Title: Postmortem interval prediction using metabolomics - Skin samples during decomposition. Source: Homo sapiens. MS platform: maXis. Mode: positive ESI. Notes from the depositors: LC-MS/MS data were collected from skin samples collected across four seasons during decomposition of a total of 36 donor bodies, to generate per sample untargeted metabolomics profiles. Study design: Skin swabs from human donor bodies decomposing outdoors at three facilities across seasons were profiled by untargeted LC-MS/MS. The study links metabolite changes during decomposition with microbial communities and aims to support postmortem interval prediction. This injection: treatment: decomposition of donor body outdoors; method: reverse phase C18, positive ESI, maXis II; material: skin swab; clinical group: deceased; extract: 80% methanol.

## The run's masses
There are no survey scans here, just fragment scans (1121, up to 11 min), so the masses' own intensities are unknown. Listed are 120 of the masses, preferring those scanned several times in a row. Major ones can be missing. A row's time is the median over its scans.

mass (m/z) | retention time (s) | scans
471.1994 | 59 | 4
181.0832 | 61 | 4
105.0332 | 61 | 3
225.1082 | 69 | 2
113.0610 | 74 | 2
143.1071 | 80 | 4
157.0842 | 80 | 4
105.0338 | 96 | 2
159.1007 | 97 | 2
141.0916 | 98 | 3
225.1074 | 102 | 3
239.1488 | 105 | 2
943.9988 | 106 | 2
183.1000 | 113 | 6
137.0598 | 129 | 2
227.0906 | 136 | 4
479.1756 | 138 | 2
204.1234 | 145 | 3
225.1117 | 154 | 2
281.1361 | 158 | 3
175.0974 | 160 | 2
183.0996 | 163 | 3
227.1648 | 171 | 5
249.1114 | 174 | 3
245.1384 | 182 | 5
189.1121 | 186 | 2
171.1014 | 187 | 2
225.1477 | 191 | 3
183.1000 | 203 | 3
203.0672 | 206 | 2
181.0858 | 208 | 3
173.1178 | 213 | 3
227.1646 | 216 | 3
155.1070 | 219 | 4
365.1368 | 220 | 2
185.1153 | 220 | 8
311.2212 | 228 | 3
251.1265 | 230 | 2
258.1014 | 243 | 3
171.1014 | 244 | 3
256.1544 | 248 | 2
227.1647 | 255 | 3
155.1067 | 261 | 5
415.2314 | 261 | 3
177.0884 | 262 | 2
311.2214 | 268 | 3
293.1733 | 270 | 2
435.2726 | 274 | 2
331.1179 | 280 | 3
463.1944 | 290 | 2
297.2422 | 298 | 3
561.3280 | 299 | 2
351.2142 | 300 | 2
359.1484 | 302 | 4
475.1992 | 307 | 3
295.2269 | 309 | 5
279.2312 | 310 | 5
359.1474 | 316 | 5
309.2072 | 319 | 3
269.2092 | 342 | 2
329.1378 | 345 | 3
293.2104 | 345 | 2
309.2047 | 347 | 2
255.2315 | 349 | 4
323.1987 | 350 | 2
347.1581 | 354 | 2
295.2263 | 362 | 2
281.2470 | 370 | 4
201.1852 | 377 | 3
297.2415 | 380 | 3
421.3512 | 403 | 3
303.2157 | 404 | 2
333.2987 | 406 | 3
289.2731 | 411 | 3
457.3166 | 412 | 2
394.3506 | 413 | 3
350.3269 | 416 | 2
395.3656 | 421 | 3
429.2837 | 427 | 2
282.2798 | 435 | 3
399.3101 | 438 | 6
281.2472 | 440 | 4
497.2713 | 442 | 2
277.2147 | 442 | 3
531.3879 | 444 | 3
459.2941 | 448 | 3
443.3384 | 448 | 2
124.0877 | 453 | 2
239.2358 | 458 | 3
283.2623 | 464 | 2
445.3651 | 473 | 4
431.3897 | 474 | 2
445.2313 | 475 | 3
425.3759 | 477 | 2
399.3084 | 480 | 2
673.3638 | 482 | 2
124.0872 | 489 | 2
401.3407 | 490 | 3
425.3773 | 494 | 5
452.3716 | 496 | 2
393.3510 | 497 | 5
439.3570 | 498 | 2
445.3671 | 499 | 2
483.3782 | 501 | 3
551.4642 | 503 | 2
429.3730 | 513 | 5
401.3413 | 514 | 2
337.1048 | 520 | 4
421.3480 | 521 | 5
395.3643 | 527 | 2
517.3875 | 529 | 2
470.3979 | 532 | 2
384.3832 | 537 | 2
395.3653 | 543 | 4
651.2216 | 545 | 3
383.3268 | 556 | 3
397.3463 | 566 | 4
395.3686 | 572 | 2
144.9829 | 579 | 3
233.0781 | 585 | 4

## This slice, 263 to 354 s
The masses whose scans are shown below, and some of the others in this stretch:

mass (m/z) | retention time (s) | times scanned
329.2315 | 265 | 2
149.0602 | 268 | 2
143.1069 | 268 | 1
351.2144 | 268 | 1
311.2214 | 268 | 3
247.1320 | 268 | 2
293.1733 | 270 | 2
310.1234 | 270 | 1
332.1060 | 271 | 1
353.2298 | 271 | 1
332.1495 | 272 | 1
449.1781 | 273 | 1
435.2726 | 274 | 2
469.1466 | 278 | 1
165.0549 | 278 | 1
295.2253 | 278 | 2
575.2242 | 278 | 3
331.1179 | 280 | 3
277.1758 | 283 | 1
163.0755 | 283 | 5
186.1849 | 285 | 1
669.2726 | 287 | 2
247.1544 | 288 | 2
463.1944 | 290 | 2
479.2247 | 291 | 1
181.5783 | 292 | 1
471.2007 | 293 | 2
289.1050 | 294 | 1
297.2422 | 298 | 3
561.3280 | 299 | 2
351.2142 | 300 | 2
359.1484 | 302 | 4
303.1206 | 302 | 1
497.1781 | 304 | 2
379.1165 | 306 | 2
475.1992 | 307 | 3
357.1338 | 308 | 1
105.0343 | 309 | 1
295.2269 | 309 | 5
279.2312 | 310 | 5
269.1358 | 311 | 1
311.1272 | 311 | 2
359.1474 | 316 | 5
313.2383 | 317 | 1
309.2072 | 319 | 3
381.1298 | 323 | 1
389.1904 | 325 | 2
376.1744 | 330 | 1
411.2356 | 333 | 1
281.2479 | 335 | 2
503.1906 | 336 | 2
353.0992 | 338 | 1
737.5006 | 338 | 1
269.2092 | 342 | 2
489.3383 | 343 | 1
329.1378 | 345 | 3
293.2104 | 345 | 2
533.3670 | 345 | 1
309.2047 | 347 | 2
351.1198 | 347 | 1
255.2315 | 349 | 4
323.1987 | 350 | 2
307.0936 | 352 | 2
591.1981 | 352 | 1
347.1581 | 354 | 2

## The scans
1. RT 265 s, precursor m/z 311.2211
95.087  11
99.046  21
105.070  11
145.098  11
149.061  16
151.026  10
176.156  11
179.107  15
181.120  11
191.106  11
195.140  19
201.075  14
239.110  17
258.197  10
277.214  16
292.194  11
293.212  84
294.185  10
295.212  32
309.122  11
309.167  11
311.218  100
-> Ion formula probably C18H31O4+. Estimated probability 0.63.
Annotated peaks:
  m/z 95.087 C7H11+
  m/z 99.046 C5H7O2+
  m/z 105.070 C8H9+
  m/z 149.061 C9H9O2+
  m/z 179.107 C11H15O2+ loss of C7H16O2
  m/z 195.140 C12H19O2+ loss of C6H12O2
  m/z 293.212 C18H29O3+ loss of H2O

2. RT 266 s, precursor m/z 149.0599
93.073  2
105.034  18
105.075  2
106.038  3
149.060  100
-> Ion C9H9O2+, likely [M+H]+ of C9H8O2; structure open. Estimated probability 0.98.
Annotated peaks:
  m/z 105.034 C7H5O+ loss of C2H4O
  m/z 149.060 C9H9O2+ precursor
Structure candidates for C9H8O2 [M+H]+, most likely first:
  Cinnamic acid, O=C(O)C=Cc1ccccc1: 0.48
  Vinyl benzoate, C=COC(=O)c1ccccc1: 0.12
  not listed: 0.40

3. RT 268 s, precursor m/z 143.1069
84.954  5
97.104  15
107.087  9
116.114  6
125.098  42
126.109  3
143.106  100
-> Ion formula C8H15O2+; adduct and structure open. This scan alone may not settle the call.

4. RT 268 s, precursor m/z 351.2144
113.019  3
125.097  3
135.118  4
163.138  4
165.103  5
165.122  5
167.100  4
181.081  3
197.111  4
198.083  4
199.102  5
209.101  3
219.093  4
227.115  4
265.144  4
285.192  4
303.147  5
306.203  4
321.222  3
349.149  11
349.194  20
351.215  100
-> Ion formula probably C20H31O5+. This scan alone may not settle the call.

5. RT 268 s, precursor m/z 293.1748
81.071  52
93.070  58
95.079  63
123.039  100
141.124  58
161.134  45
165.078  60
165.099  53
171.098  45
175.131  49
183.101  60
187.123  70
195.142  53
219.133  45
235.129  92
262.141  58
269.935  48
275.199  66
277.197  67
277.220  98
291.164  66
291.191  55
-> Ion formula probably C17H25O4+. This scan alone may not settle the call. Much of the strong signal is not assigned to this ion.

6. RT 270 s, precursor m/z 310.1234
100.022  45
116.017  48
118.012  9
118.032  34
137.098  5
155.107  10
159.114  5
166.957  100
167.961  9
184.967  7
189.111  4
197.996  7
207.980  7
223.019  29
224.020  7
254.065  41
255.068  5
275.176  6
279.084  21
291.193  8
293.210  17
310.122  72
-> Ion C12H25NO4PS+, likely [M+H]+ of C12H24NO4PS; structure open. Estimated probability 0.80.
Annotated peaks:
  m/z 100.022 C4H6NS+
  m/z 116.017 C4H6NOS+ loss of C8H19O3P
  m/z 118.032 C4H8NOS+ loss of C8H17O3P
  m/z 166.957 C3H4O4PS+ loss of C9H21N
  m/z 223.019 C7H12O4PS+ loss of C5H13N
  m/z 279.084 C11H20O4PS+ loss of CH5N
  m/z 310.122 C12H25NO4PS+ precursor

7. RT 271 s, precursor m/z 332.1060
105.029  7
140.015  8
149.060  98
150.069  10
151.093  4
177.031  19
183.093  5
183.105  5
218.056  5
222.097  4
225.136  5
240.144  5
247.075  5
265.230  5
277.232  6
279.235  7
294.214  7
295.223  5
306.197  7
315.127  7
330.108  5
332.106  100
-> Comes out with scan 6, and the two masses fit one molecule, C12H24NO4PS, as [M+H]+ there and [M+Na]+ here. That would make the ion C12H24NNaO4PS+.

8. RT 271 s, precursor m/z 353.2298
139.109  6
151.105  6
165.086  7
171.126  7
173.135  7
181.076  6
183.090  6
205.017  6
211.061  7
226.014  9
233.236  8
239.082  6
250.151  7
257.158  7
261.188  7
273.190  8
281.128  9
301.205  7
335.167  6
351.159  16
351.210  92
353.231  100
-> Ion formula probably C20H33O5+. This scan alone may not settle the call.

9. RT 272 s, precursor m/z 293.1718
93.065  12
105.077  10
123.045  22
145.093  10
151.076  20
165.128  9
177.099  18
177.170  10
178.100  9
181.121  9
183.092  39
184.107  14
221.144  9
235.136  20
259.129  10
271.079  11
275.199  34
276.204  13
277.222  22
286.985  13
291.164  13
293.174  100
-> Ion formula probably C17H25O4+. This scan alone may not settle the call. Much of the strong signal is not assigned to this ion.

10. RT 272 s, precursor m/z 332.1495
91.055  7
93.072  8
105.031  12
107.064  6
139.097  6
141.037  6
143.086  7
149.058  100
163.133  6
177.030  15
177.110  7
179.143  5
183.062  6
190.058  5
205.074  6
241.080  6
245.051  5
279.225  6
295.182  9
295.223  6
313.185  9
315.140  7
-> Ion formula probably C18H22NO5+. Estimated probability 0.55.
Annotated peaks:
  m/z 91.055 C7H7+
  m/z 93.072 C7H9+
  m/z 143.086 C11H11+ loss of C7H11NO5
  m/z 149.058 C9H9O2+ loss of C9H13NO3
  m/z 179.143 C12H19O+ loss of C6H3NO4

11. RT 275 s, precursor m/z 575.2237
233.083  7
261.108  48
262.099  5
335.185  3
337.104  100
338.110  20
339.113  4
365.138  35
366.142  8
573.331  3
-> Ion formula probably C31H36NaO9+. Estimated probability 0.60.
Annotated peaks:
  m/z 233.083 C13H13O4+
  m/z 261.108 C13H18NaO4+

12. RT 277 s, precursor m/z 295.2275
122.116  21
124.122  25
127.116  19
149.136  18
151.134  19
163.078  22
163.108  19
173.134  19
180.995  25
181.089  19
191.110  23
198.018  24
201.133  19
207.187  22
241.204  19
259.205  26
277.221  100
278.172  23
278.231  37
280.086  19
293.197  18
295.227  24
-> Ion formula C18H31O3+; adduct and structure open. This scan alone may not settle the call. Much of the strong signal is not assigned to this ion.

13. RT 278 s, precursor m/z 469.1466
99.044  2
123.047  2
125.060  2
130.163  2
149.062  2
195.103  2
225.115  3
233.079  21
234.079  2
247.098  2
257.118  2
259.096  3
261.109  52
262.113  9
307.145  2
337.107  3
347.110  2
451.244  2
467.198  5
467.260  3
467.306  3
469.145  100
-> Ion formula probably C23H26NaO9+. This ion alone may not settle the call. Estimated probability 0.72.
Annotated peaks:
  m/z 257.118 C16H17O3+
  m/z 261.109 C13H18NaO4+
  m/z 469.145 C23H26NaO9+ precursor

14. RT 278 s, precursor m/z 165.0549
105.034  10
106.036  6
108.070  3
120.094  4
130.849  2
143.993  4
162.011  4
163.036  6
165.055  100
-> Ion formula probably C9H9O3+. This scan alone may not settle the call.

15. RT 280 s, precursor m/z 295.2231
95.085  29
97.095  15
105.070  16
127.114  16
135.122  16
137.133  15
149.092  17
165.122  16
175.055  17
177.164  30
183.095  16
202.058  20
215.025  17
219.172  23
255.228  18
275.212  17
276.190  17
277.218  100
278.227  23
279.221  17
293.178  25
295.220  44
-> Ion formula C18H31O3+; adduct and structure open. This scan alone may not settle the call. Much of the strong signal is not assigned to this ion.

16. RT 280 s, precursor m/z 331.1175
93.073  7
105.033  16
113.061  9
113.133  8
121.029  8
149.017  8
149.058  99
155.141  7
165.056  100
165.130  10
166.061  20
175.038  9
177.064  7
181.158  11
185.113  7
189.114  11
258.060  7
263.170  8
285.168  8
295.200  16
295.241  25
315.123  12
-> Ion formula probably C18H19O6+. Estimated probability 0.59.
Annotated peaks:
  m/z 105.033 C7H5O+
  m/z 113.061 C6H9O2+
  m/z 121.029 C7H5O2+
  m/z 149.058 C9H9O2+ loss of C9H10O4
  m/z 165.056 C9H9O3+ loss of C9H10O3
  m/z 175.038 C10H7O3+ loss of C8H12O3
Structure candidates for C18H18O6 [M+H]+, most likely first:
  Veratril, COc1ccc(C(=O)C(=O)c2ccc(OC)c(OC)c2)cc1OC: 0.10
  (4-methoxycarbonylphenyl)methyl 3,4-dimethoxybenzoate, COC(=O)c1ccc(COC(=O)c2ccc(OC)c(OC)c2)cc1: 0.07
  not listed: 0.83

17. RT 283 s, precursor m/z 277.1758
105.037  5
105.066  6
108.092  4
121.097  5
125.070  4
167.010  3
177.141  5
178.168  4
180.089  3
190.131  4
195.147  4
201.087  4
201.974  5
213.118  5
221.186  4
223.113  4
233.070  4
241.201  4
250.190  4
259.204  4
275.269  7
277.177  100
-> Ion formula probably C15H26NaO3+. This scan alone may not settle the call.

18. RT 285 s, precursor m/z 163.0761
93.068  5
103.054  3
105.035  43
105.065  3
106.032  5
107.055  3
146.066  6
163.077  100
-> Ion formula probably C10H11O2+. Estimated probability 0.66.
Annotated peaks:
  m/z 103.054 C8H7+ loss of C2H4O2
  m/z 105.035 C7H5O+ loss of C3H6O
  m/z 163.077 C10H11O2+ precursor
Structure candidates for C10H10O2 [M+H]+, most likely first:
  Benzoylacetone, CC(=O)CC(=O)c1ccccc1: 0.44
  2-methyl-4a,8a-dihydrochromen-4-one, CC1=CC(=O)C2C=CC=CC2O1: 0.05
  not listed: 0.51

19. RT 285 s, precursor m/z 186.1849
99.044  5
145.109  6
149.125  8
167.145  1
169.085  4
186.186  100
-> Ion formula probably C11H24NO+.

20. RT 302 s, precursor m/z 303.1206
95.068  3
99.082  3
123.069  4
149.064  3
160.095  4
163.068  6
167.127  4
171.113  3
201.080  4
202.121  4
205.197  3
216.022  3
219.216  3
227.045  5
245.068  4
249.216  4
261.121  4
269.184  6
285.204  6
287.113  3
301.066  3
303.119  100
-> Fragments with one fitting formula: 99.082 C6H11O+. Formula: undetermined. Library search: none.

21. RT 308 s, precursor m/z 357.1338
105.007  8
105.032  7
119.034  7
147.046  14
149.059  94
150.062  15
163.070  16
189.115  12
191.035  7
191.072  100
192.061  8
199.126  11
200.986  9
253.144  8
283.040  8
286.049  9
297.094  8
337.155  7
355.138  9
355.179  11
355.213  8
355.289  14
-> Ion C20H21O6+, likely [M+H]+ of C20H20O6; structure open. Estimated probability 0.83.
Annotated peaks:
  m/z 105.032 C7H5O+
  m/z 119.034 C4H7O4+
  m/z 149.059 C9H9O2+
  m/z 191.035 C10H7O4+ loss of C10H14O2
  m/z 191.072 C11H11O3+ loss of C9H10O3
Structure candidates for C20H20O6 [M+H]+, most likely first:
  COc1ccc2c(c1OC)C(=O)OC2CC(=O)c1c(C)cc(C)cc1O: 0.20
  not listed: 0.80

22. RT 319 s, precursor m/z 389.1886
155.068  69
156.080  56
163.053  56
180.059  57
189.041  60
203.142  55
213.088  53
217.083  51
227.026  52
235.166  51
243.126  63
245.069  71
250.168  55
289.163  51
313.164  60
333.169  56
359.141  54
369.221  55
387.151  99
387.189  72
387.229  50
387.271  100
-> Ion formula probably C20H30NaO6+. This scan alone may not settle the call.

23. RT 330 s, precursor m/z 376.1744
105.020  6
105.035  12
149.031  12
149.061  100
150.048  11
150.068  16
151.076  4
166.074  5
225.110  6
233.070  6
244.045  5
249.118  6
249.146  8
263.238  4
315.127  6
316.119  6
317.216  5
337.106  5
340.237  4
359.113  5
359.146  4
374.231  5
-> Ion formula probably C20H26NO6+. Estimated probability 0.70.
Annotated peaks:
  m/z 105.035 C7H5O+
  m/z 149.061 C9H9O2+
  m/z 151.076 C9H11O2+
  m/z 225.110 C12H17O4+ loss of C8H9NO2
  m/z 249.146 C15H21O3+ loss of C5H5NO3
  m/z 316.119 C17H18NO5+ loss of C3H8O
  m/z 359.146 C20H23O6+ loss of NH3
Structure candidates for C20H22O6 [M+NH4]+, most likely first:
  Triethylene glycol dibenzoate, O=C(OCCOCCOCCOC(=O)c1ccccc1)c1ccccc1: 0.14
  not listed: 0.86

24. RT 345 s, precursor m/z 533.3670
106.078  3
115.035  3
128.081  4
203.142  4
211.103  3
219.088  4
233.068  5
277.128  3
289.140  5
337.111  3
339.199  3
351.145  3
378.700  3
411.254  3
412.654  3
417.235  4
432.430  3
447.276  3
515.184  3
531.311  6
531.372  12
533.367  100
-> Formula: undetermined. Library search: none.

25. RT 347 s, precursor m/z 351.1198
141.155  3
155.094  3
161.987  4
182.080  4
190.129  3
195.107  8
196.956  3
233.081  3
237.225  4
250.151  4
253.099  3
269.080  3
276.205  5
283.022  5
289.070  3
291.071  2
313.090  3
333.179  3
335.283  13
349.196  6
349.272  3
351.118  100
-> Ion formula probably C19H20NaO5+. This ion alone may not settle the call.

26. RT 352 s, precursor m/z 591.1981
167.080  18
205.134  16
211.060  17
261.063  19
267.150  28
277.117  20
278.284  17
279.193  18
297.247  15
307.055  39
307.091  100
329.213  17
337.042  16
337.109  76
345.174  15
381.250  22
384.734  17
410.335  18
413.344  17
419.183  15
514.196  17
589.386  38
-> Ion formula C34H32NaO8+; adduct and structure open. This scan alone may not settle the call.

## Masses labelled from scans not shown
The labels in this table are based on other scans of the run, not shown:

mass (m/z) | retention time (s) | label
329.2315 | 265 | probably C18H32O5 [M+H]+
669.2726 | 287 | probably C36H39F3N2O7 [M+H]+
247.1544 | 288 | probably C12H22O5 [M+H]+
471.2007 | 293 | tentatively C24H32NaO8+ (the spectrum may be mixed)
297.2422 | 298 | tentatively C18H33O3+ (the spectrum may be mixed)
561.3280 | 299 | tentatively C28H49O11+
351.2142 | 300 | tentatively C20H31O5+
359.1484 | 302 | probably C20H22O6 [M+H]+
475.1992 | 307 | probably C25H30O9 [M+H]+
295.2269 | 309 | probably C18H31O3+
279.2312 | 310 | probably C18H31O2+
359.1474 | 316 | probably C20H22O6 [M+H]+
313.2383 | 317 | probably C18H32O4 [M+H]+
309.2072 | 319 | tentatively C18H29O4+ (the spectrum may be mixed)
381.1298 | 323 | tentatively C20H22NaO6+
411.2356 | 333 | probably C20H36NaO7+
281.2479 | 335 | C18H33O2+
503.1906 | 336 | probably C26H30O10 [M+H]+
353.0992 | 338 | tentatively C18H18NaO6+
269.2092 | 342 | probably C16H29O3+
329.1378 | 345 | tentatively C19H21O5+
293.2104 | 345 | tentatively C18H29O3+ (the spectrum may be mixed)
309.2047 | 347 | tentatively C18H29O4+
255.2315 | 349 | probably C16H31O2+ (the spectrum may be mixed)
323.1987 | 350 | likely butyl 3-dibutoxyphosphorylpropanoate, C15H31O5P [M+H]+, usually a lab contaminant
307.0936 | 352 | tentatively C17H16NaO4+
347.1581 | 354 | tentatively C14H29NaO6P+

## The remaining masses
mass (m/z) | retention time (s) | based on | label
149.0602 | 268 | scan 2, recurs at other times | probably C9H8O2 [M+H]+ (perhaps background, or a peak's tail)
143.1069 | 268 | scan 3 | probably C8H15O2+
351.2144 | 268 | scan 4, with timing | tentatively C20H31O5+, though it may just be [M+Na]+ of the molecule that gives 329.2315 (C18H32O5)
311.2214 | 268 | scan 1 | tentatively C18H31O4+
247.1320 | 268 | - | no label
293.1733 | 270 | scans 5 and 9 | tentatively C17H25O4+ (the spectrum may be mixed)
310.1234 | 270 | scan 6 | probably C12H24NO4PS [M+H]+
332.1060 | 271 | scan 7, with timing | probably [M+Na]+ of the molecule that gives 310.1234 (C12H24NO4PS)
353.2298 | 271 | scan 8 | tentatively C20H33O5+
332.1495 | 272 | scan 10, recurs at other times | tentatively C18H22NO5+ (perhaps background, or a peak's tail)
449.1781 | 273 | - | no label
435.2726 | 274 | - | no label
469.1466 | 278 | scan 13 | tentatively C23H26NaO9+
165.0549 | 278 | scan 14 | tentatively C9H9O3+
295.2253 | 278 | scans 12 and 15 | probably C18H31O3+ (the spectrum may be mixed)
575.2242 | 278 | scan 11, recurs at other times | tentatively C31H36NaO9+ (perhaps background, or a peak's tail)
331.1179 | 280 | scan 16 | tentatively C18H19O6+
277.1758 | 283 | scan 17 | tentatively C15H26NaO3+
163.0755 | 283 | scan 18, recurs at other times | tentatively C10H11O2+ (perhaps background, or a peak's tail)
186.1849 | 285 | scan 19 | tentatively C11H24NO+
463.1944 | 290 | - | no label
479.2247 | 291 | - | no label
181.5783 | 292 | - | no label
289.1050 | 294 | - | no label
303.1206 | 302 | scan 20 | no label
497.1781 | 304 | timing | probably [M+Na]+ of the molecule that gives 475.1992 (C25H30O9)
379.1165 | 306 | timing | probably [M+Na]+ of the molecule that gives 357.1338 (C20H20O6)
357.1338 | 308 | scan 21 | probably C20H20O6 [M+H]+
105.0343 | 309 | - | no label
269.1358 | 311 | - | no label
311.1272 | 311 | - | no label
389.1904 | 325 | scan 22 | tentatively C20H30NaO6+
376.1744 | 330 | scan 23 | tentatively C20H26NO6+
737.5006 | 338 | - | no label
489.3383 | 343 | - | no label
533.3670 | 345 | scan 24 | no label
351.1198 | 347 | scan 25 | tentatively C19H20NaO5+
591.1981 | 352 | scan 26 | probably C34H32NaO8+

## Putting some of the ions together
- At 270 s, 2 masses probably come from one molecule, C12H24NO4PS: 310.1234 [M+H]+ and 332.1060 [M+Na]+.
- At 307 s, 2 masses probably come from one molecule, C25H30O9: 475.1992 [M+H]+ and 497.1781 [M+Na]+.
- At 308 s, 2 masses probably come from one molecule, C20H20O6: 357.1338 [M+H]+ and 379.1165 [M+Na]+.